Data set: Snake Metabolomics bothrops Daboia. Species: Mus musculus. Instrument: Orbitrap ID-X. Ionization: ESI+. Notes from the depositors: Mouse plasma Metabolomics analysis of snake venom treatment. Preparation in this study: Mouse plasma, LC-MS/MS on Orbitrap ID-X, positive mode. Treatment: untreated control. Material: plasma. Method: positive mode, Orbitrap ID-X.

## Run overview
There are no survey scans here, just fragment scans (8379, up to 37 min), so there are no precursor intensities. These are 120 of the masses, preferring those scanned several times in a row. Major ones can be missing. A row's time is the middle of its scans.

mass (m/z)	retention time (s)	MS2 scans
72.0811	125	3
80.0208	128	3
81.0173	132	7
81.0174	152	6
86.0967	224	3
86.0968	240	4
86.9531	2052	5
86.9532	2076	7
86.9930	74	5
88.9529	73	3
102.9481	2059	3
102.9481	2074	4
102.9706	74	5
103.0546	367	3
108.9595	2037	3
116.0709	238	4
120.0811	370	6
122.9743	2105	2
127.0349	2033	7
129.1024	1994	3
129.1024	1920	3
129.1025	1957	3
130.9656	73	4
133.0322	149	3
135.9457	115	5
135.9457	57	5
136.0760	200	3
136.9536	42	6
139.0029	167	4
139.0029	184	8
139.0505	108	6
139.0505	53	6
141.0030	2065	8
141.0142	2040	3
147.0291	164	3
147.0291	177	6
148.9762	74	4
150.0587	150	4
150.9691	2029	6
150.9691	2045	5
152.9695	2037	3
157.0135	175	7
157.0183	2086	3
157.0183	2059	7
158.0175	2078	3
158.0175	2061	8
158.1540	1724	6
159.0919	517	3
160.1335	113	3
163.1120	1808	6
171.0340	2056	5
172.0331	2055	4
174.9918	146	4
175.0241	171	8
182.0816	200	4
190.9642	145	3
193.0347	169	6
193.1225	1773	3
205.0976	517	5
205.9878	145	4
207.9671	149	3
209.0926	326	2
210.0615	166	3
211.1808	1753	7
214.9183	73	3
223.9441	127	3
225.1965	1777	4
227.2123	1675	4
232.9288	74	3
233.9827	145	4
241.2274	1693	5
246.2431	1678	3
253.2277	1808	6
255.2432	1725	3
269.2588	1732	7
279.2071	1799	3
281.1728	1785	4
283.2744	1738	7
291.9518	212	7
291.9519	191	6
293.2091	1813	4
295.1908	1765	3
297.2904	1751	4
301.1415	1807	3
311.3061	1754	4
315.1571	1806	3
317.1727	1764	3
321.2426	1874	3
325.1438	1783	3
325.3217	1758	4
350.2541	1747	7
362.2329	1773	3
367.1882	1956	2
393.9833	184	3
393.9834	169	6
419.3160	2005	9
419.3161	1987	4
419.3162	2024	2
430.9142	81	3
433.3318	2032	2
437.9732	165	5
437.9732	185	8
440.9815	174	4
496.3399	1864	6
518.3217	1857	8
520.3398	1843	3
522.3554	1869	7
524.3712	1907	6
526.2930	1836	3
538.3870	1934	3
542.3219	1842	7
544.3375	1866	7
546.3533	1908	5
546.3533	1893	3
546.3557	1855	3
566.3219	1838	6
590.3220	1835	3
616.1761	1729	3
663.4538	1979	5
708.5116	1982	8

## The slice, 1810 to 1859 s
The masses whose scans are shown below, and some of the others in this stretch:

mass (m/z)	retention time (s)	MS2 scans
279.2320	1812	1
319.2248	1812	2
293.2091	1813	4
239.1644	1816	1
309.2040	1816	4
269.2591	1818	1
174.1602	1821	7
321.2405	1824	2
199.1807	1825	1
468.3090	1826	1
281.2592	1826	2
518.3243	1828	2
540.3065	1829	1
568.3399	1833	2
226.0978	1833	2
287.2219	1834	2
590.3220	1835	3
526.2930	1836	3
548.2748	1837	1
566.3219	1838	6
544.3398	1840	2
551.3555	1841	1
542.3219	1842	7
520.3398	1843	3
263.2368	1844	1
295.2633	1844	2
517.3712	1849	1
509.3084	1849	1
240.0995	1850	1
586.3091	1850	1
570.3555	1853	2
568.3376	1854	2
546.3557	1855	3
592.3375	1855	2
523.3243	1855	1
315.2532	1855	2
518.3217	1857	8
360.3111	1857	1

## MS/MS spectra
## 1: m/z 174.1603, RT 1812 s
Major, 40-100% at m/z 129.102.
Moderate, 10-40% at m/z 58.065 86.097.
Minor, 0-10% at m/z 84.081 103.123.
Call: Fragments: 129.102 C6H13N2O+, 58.065 C3H8N+. Ion formula C8H20N3O+; adduct and structure open. Confidence 0.98.

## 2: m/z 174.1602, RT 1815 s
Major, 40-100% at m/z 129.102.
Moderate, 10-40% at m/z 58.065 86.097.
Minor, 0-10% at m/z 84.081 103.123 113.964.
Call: Fragment formulas: 129.102 C6H13N2O+, 103.123 C5H15N2+, 86.097 C5H12N+, 58.065 C3H8N+. Ion formula C8H20N3O+; adduct and structure open. Confidence 0.98.

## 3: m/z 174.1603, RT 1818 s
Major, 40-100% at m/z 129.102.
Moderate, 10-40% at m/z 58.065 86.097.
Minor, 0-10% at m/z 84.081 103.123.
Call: Fragments: 129.102 C6H13N2O+, 58.065 C3H8N+. Ion formula C8H20N3O+; adduct and structure open. Confidence 0.98.

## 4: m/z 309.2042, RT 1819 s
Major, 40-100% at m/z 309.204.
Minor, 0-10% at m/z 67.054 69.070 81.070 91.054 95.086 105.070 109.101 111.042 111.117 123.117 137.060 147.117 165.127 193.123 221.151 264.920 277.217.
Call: Peaks explained: 221.151 C12H22NaO2+, 111.117 C8H15+, 111.042 C4H8NaO2+, 95.086 C7H11+, 81.070 C6H9+, 69.070 C5H9+. C16H30NaO4+; most likely C16H30O4 as [M+Na]+. No structure assigned. Confidence 1.00.
Candidates for C16H30O4 [M+Na]+, with the chance of each: 2,2,4-Trimethyl-1,3-pentadienol diisobutyrate, CC(C)C(=O)OCC(C)(C)C(OC(=O)C(C)C)C(C)C: 0.44; 3-butanoyloxydodecanoic acid, CCCCCCCCCC(CC(=O)O)OC(=O)CCC: 0.17; (3-butanoyloxy-2,2,4-trimethylpentyl) butanoate, CCCC(=O)OCC(C)(C)C(OC(=O)CCC)C(C)C: 0.05; 12-butanoyloxydodecanoic acid, CCCC(=O)OCCCCCCCCCCCC(=O)O: 0.04; other: 0.30

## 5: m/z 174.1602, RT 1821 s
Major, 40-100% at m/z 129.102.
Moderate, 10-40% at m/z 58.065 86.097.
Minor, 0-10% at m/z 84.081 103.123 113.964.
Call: Fragment formulas: 129.102 C6H13N2O+, 86.097 C5H12N+, 58.065 C3H8N+. Ion formula C8H20N3O+; adduct and structure open. Confidence 0.98.

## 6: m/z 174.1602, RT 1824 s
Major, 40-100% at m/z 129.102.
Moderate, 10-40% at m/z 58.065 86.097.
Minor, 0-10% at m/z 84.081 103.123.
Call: Assigned ions: 129.102 C6H13N2O+, 103.123 C5H15N2+, 86.097 C5H12N+, 58.065 C3H8N+. Ion formula C8H20N3O+; adduct and structure open. Confidence 0.98.

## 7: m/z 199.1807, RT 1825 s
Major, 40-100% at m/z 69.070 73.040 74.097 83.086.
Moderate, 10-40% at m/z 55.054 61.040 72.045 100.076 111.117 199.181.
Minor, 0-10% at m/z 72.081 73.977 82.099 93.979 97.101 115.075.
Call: Assigned ions: 83.086 C6H11+, 73.040 C2H5N2O+, 69.070 C5H9+. Ion formula C11H23N2O+; adduct and structure open. Confidence 0.96.
Candidates for C11H22N2O [M+H]+, with the chance of each: 3-cyclohexyl-1,1-diethylurea, CCN(CC)C(=O)NC1CCCCC1: 0.06; 1-ethyl-3-[(2,2,3,3-tetramethylcyclopropyl)methyl]urea, CCNC(=O)NCC1C(C)(C)C1(C)C: 0.04; other: 0.90

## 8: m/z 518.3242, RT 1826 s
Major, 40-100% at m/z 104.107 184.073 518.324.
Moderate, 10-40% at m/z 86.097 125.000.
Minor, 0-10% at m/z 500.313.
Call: Peaks explained: 184.073 C5H15NO4P+, 104.107 C5H14NO+, 86.097 C5H12N+. lysophosphatidylcholine; LPC 18:3; C26H48NO7P; [M+H]+. The chain is known only by its carbons and double bonds.

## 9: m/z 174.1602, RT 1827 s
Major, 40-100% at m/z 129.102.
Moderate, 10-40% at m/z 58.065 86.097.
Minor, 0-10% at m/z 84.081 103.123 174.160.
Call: Peaks explained: 129.102 C6H13N2O+, 86.097 C5H12N+, 58.065 C3H8N+. Ion formula C8H20N3O+; adduct and structure open. Confidence 0.98.

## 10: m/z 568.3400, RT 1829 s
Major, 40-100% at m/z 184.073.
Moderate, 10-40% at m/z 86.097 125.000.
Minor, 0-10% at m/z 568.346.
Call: Fragment formulas: 184.073 C5H15NO4P+, 125.000 C2H6O4P+, 86.097 C5H12N+. Lipid: LPC 22:6 (C30H50NO7P, [M+H]+).

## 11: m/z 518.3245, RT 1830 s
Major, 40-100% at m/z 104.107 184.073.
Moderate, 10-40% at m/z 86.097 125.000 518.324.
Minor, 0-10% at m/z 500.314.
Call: Lipid: LPC 18:3 (C26H48NO7P, [M+H]+).

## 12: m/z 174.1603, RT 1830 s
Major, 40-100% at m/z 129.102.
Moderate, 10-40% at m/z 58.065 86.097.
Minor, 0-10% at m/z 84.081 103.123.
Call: Assigned ions: 129.102 C6H13N2O+, 103.123 C5H15N2+, 86.097 C5H12N+, 84.081 C5H10N+, 58.065 C3H8N+. Ion formula C8H20N3O+; adduct and structure open. Confidence 0.98.

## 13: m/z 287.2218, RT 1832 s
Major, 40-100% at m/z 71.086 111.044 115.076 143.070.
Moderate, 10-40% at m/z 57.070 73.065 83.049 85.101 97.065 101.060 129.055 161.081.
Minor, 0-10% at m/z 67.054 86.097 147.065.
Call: Assigned product ions: 143.070 C7H11O3+, 129.055 C6H9O3+, 115.076 C6H11O2+, 111.044 C6H7O2+, 83.049 C5H7O+, 71.086 C5H11+. C16H31O4+; most likely C16H30O4 as [M+H]+. No structure assigned. Confidence 1.00. Likely class: Fatty Acyls.
Candidates for C16H30O4 [M+H]+, with the chance of each: 1-O-methyl 6-O-nonyl hexanedioate, CCCCCCCCCOC(=O)CCCCC(=O)OC: 0.33; 7-nonoxy-7-oxoheptanoic acid, CCCCCCCCCOC(=O)CCCCCC(=O)O: 0.18; other: 0.49

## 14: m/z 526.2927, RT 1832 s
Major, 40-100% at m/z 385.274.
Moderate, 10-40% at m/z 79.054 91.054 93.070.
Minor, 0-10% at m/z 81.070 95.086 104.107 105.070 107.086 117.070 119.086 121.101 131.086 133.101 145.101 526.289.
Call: Peaks explained: 93.070 C7H9+, 91.054 C7H7+, 79.054 C6H7+. lysophosphatidylethanolamine; LPE 22:6; C27H44NO7P; [M+H]+. The chain is known only by its carbons and double bonds.

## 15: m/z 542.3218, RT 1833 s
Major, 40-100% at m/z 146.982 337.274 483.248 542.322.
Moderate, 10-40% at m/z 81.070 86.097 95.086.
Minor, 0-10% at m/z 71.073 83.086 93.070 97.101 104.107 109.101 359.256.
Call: Assigned ions: 483.248 C23H41NaO7P+, 146.982 C2H5NaO4P+. C26H50NNaO7P+; most likely C26H50NO7P as [M+Na]+. No structure assigned. Confidence 0.98. Likely class: Glycerophospholipids.

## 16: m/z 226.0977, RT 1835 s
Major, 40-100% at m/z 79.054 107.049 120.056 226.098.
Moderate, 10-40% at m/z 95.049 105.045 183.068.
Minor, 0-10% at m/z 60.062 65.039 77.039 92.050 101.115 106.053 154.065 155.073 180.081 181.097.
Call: Fragments: 120.056 C6H6N3+, 107.049 C7H7O+, 105.045 C6H5N2+, 95.049 C6H7O+, 79.054 C6H7+, 77.039 C6H5+. C13H11N3O, seen as [M+H]+. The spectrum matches Drometrizole, n1c2ccccc2nn1-c1cc(C)ccc1O (MSI level 2).

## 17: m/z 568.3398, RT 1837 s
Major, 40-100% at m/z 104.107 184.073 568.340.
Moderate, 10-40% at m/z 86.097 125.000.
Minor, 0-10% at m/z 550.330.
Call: Peaks explained: 184.073 C5H15NO4P+, 104.107 C5H14NO+. Fragments are those of a lysophosphatidylcholine. Mass fits LPC 22:6, C30H50NO7P, as [M+H]+. Double-bond position and branching are not determined.

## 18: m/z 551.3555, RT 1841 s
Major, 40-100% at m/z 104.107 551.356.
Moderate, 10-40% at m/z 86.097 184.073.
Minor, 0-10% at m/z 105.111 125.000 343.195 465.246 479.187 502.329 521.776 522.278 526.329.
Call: Not annotated.

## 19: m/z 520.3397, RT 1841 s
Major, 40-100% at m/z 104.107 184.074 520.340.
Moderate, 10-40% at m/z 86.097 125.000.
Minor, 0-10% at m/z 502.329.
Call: Comes out with scan 15, and together they fit one molecule, C26H50NO7P, as [M+Na]+ there and [M+H]+ here. Fragments: 184.074 C5H15NO4P+, 125.000 C2H6O4P+, 104.107 C5H14NO+, 86.097 C5H12N+. Fragments are those of a lysophosphatidylcholine. Mass fits LPC 18:2, C26H50NO7P, as [M+H]+. The chain is known only by its carbons and double bonds.

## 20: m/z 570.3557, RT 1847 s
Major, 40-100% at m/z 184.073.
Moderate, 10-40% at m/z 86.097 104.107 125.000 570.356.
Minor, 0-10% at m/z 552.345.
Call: Assigned ions: 552.345 C30H51NO6P+, 184.073 C5H15NO4P+, 125.000 C2H6O4P+, 104.107 C5H14NO+, 86.097 C5H12N+. LPC 22:5, C30H52NO7P, [M+H]+; lysophosphatidylcholine by its class-specific fragments. The chain is known only by its carbons and double bonds.

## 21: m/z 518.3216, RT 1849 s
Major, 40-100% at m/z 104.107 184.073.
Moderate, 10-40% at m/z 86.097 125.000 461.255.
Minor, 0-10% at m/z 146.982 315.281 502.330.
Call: Assigned product ions: 184.073 C5H15NO4P+, 104.107 C5H14NO+, 86.097 C5H12N+. Ion formula C26H49NO7P+; adduct and structure open. Confidence 1.00. Likely class: Glycerophospholipids.

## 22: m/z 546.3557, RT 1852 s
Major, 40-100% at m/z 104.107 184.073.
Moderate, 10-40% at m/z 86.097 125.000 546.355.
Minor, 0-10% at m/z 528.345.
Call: Fragments: 184.073 C5H15NO4P+, 125.000 C2H6O4P+, 104.107 C5H14NO+, 86.097 C5H12N+. Fragments are those of a lysophosphatidylcholine. Mass fits LPC 20:3, C28H52NO7P, as [M+H]+. Double-bond position and branching are not determined.

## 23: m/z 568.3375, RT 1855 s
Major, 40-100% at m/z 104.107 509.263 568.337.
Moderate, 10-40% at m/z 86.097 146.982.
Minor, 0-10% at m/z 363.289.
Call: Appears at about the same time as scan 22, and together they fit one molecule, C28H52NO7P, as [M+H]+ there and [M+Na]+ here. The ion is then C28H52NNaO7P+.

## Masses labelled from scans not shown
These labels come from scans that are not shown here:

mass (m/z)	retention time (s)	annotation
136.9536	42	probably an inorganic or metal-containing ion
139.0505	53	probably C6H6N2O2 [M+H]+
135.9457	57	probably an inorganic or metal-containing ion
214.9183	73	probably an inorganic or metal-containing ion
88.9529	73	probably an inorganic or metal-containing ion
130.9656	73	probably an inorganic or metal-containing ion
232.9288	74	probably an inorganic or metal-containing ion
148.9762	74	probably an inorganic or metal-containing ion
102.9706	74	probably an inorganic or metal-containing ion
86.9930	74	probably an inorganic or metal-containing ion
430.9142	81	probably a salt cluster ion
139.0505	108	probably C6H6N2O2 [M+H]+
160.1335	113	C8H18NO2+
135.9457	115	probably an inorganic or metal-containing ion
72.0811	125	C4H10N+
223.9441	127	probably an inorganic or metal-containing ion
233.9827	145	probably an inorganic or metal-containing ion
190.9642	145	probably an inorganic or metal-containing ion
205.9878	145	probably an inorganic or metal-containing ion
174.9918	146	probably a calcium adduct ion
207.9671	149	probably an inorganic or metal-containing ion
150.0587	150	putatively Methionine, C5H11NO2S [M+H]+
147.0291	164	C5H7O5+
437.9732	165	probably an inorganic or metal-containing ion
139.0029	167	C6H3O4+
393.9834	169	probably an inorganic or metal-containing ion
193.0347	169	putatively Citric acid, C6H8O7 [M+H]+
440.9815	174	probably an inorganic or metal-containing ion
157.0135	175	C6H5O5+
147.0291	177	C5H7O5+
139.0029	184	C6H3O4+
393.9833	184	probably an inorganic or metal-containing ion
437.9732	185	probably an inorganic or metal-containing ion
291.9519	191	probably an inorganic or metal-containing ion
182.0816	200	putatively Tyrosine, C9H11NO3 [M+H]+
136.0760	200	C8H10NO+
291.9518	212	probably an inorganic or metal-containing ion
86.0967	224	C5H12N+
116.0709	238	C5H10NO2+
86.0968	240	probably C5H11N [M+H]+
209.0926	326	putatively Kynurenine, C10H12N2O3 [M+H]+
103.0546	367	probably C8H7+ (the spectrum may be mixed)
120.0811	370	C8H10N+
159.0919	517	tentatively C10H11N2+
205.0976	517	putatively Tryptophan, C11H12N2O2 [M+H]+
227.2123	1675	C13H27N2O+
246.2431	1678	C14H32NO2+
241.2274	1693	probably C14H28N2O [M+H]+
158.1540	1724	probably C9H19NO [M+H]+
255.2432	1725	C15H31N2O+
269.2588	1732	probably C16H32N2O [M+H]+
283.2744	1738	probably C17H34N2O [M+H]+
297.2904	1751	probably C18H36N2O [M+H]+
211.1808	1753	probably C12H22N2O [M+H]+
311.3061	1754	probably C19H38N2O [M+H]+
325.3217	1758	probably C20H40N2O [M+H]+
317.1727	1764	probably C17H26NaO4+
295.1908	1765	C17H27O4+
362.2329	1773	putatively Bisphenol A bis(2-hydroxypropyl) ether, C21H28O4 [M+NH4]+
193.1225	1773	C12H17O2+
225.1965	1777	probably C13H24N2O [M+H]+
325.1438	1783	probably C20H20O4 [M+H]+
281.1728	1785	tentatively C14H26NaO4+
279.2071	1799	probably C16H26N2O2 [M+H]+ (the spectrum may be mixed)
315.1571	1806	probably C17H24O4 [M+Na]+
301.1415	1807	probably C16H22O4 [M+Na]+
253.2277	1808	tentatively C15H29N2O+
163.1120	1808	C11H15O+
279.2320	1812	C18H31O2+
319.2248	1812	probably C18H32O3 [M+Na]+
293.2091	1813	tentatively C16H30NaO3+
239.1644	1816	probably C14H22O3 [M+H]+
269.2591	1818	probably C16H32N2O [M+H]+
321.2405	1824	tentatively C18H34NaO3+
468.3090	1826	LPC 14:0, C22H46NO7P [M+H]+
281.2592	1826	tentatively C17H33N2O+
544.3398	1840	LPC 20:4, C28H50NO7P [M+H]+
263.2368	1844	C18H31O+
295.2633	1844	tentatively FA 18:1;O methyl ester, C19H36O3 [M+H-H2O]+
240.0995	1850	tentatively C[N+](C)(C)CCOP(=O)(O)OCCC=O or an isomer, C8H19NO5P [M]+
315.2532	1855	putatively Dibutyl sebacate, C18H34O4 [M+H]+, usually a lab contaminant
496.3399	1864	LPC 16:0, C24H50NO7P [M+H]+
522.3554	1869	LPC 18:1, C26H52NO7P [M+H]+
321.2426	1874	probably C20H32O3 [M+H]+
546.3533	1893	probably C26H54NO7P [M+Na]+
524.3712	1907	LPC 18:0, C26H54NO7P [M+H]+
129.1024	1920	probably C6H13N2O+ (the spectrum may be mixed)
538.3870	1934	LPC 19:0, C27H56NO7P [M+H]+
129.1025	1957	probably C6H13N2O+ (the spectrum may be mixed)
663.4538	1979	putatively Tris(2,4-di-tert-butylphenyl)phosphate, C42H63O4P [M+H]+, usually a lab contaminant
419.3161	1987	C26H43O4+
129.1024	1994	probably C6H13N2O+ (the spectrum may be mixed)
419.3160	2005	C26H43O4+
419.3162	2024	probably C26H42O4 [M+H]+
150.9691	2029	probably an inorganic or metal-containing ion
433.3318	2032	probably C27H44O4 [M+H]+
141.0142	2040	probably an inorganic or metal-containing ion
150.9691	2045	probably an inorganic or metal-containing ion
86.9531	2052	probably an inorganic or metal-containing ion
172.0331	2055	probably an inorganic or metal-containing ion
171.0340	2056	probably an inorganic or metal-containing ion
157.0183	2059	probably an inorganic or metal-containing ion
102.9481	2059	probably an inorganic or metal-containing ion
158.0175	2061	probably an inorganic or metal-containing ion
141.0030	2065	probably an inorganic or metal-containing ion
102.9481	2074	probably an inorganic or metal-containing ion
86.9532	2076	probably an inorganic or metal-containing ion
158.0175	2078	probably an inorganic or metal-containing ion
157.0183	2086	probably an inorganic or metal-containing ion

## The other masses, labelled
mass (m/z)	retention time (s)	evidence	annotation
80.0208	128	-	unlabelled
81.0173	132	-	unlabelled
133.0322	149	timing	probably [M+H-NH3]+ of the molecule that gives 150.0587 (putatively Methionine)
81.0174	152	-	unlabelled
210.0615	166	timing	probably [M+NH4]+ of the molecule that gives 193.0347 (putatively Citric acid)
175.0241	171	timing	probably [M+H-H2O]+ of the molecule that gives 193.0347 (putatively Citric acid)
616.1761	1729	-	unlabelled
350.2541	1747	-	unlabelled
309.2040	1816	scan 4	probably C16H30O4 [M+Na]+
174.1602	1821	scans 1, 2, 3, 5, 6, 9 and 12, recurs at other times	C8H20N3O+ (perhaps background, or a peak's tail)
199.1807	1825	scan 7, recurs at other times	C11H23N2O+ (perhaps background, or a peak's tail)
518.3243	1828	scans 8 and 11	LPC 18:3, C26H48NO7P [M+H]+
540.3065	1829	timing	probably [M+Na]+ of the molecule that gives 518.3243 (LPC 18:3)
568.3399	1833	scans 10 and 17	LPC 22:6, C30H50NO7P [M+H]+
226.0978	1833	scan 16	putatively Drometrizole, C13H11N3O [M+H]+, usually a lab contaminant
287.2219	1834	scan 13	probably C16H30O4 [M+H]+
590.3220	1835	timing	probably [M+Na]+ of the molecule that gives 568.3399 (LPC 22:6)
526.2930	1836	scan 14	LPE 22:6, C27H44NO7P [M+H]+
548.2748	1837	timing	probably [M+Na]+ of the molecule that gives 526.2930 (LPE 22:6)
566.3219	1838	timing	probably [M+Na]+ of the molecule that gives 544.3398 (LPC 20:4)
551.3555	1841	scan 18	unlabelled
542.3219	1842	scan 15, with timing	probably [M+Na]+ of the molecule that gives 520.3398 (LPC 18:2)
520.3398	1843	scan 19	LPC 18:2, C26H50NO7P [M+H]+
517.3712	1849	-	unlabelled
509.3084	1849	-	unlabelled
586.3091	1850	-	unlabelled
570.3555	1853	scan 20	LPC 22:5, C30H52NO7P [M+H]+
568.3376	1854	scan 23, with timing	probably [M+Na]+ of the molecule that gives 546.3557 (LPC 20:3)
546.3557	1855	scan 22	LPC 20:3, C28H52NO7P [M+H]+
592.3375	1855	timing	probably [M+Na]+ of the molecule that gives 570.3555 (LPC 22:5)
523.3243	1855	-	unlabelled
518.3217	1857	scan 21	C26H49NO7P+
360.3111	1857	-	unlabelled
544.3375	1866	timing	probably [M+Na]+ of the molecule that gives 522.3554 (LPC 18:1)
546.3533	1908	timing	probably [M+Na]+ of the molecule that gives 524.3712 (LPC 18:0)
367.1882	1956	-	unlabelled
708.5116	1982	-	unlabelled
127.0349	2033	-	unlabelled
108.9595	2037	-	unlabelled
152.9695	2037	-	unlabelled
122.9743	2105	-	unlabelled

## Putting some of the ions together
- At 150 s, 2 masses probably come from one molecule, putatively Methionine (C5H11NO2S): 150.0587 [M+H]+ and 133.0322 [M+H-NH3]+.
- At 169 s, 3 masses probably come from one molecule, putatively Citric acid (C6H8O7): 193.0347 [M+H]+, 210.0615 [M+NH4]+ and 175.0241 [M+H-H2O]+.
- At 1828 s, 2 masses probably come from one molecule, LPC 18:3 (C26H48NO7P): 518.3243 [M+H]+ and 540.3065 [M+Na]+.
- At 1833 s, 2 masses probably come from one molecule, LPC 22:6 (C30H50NO7P): 568.3399 [M+H]+ and 590.3220 [M+Na]+.
- At 1836 s, 2 masses probably come from one molecule, LPE 22:6 (C27H44NO7P): 526.2930 [M+H]+ and 548.2748 [M+Na]+.
- At 1840 s, 2 masses probably come from one molecule, LPC 20:4 (C28H50NO7P): 544.3398 [M+H]+ and 566.3219 [M+Na]+.
- At 1843 s, 2 masses probably come from one molecule, LPC 18:2 (C26H50NO7P): 520.3398 [M+H]+ and 542.3219 [M+Na]+.
- At 1853 s, 2 masses probably come from one molecule, LPC 22:5 (C30H52NO7P): 570.3555 [M+H]+ and 592.3375 [M+Na]+.
- At 1855 s, 2 masses probably come from one molecule, LPC 20:3 (C28H52NO7P): 546.3557 [M+H]+ and 568.3376 [M+Na]+.
- At 1869 s, 2 masses probably come from one molecule, LPC 18:1 (C26H52NO7P): 522.3554 [M+H]+ and 544.3375 [M+Na]+.
- At 1907 s, 2 masses probably come from one molecule, LPC 18:0 (C26H54NO7P): 524.3712 [M+H]+ and 546.3533 [M+Na]+.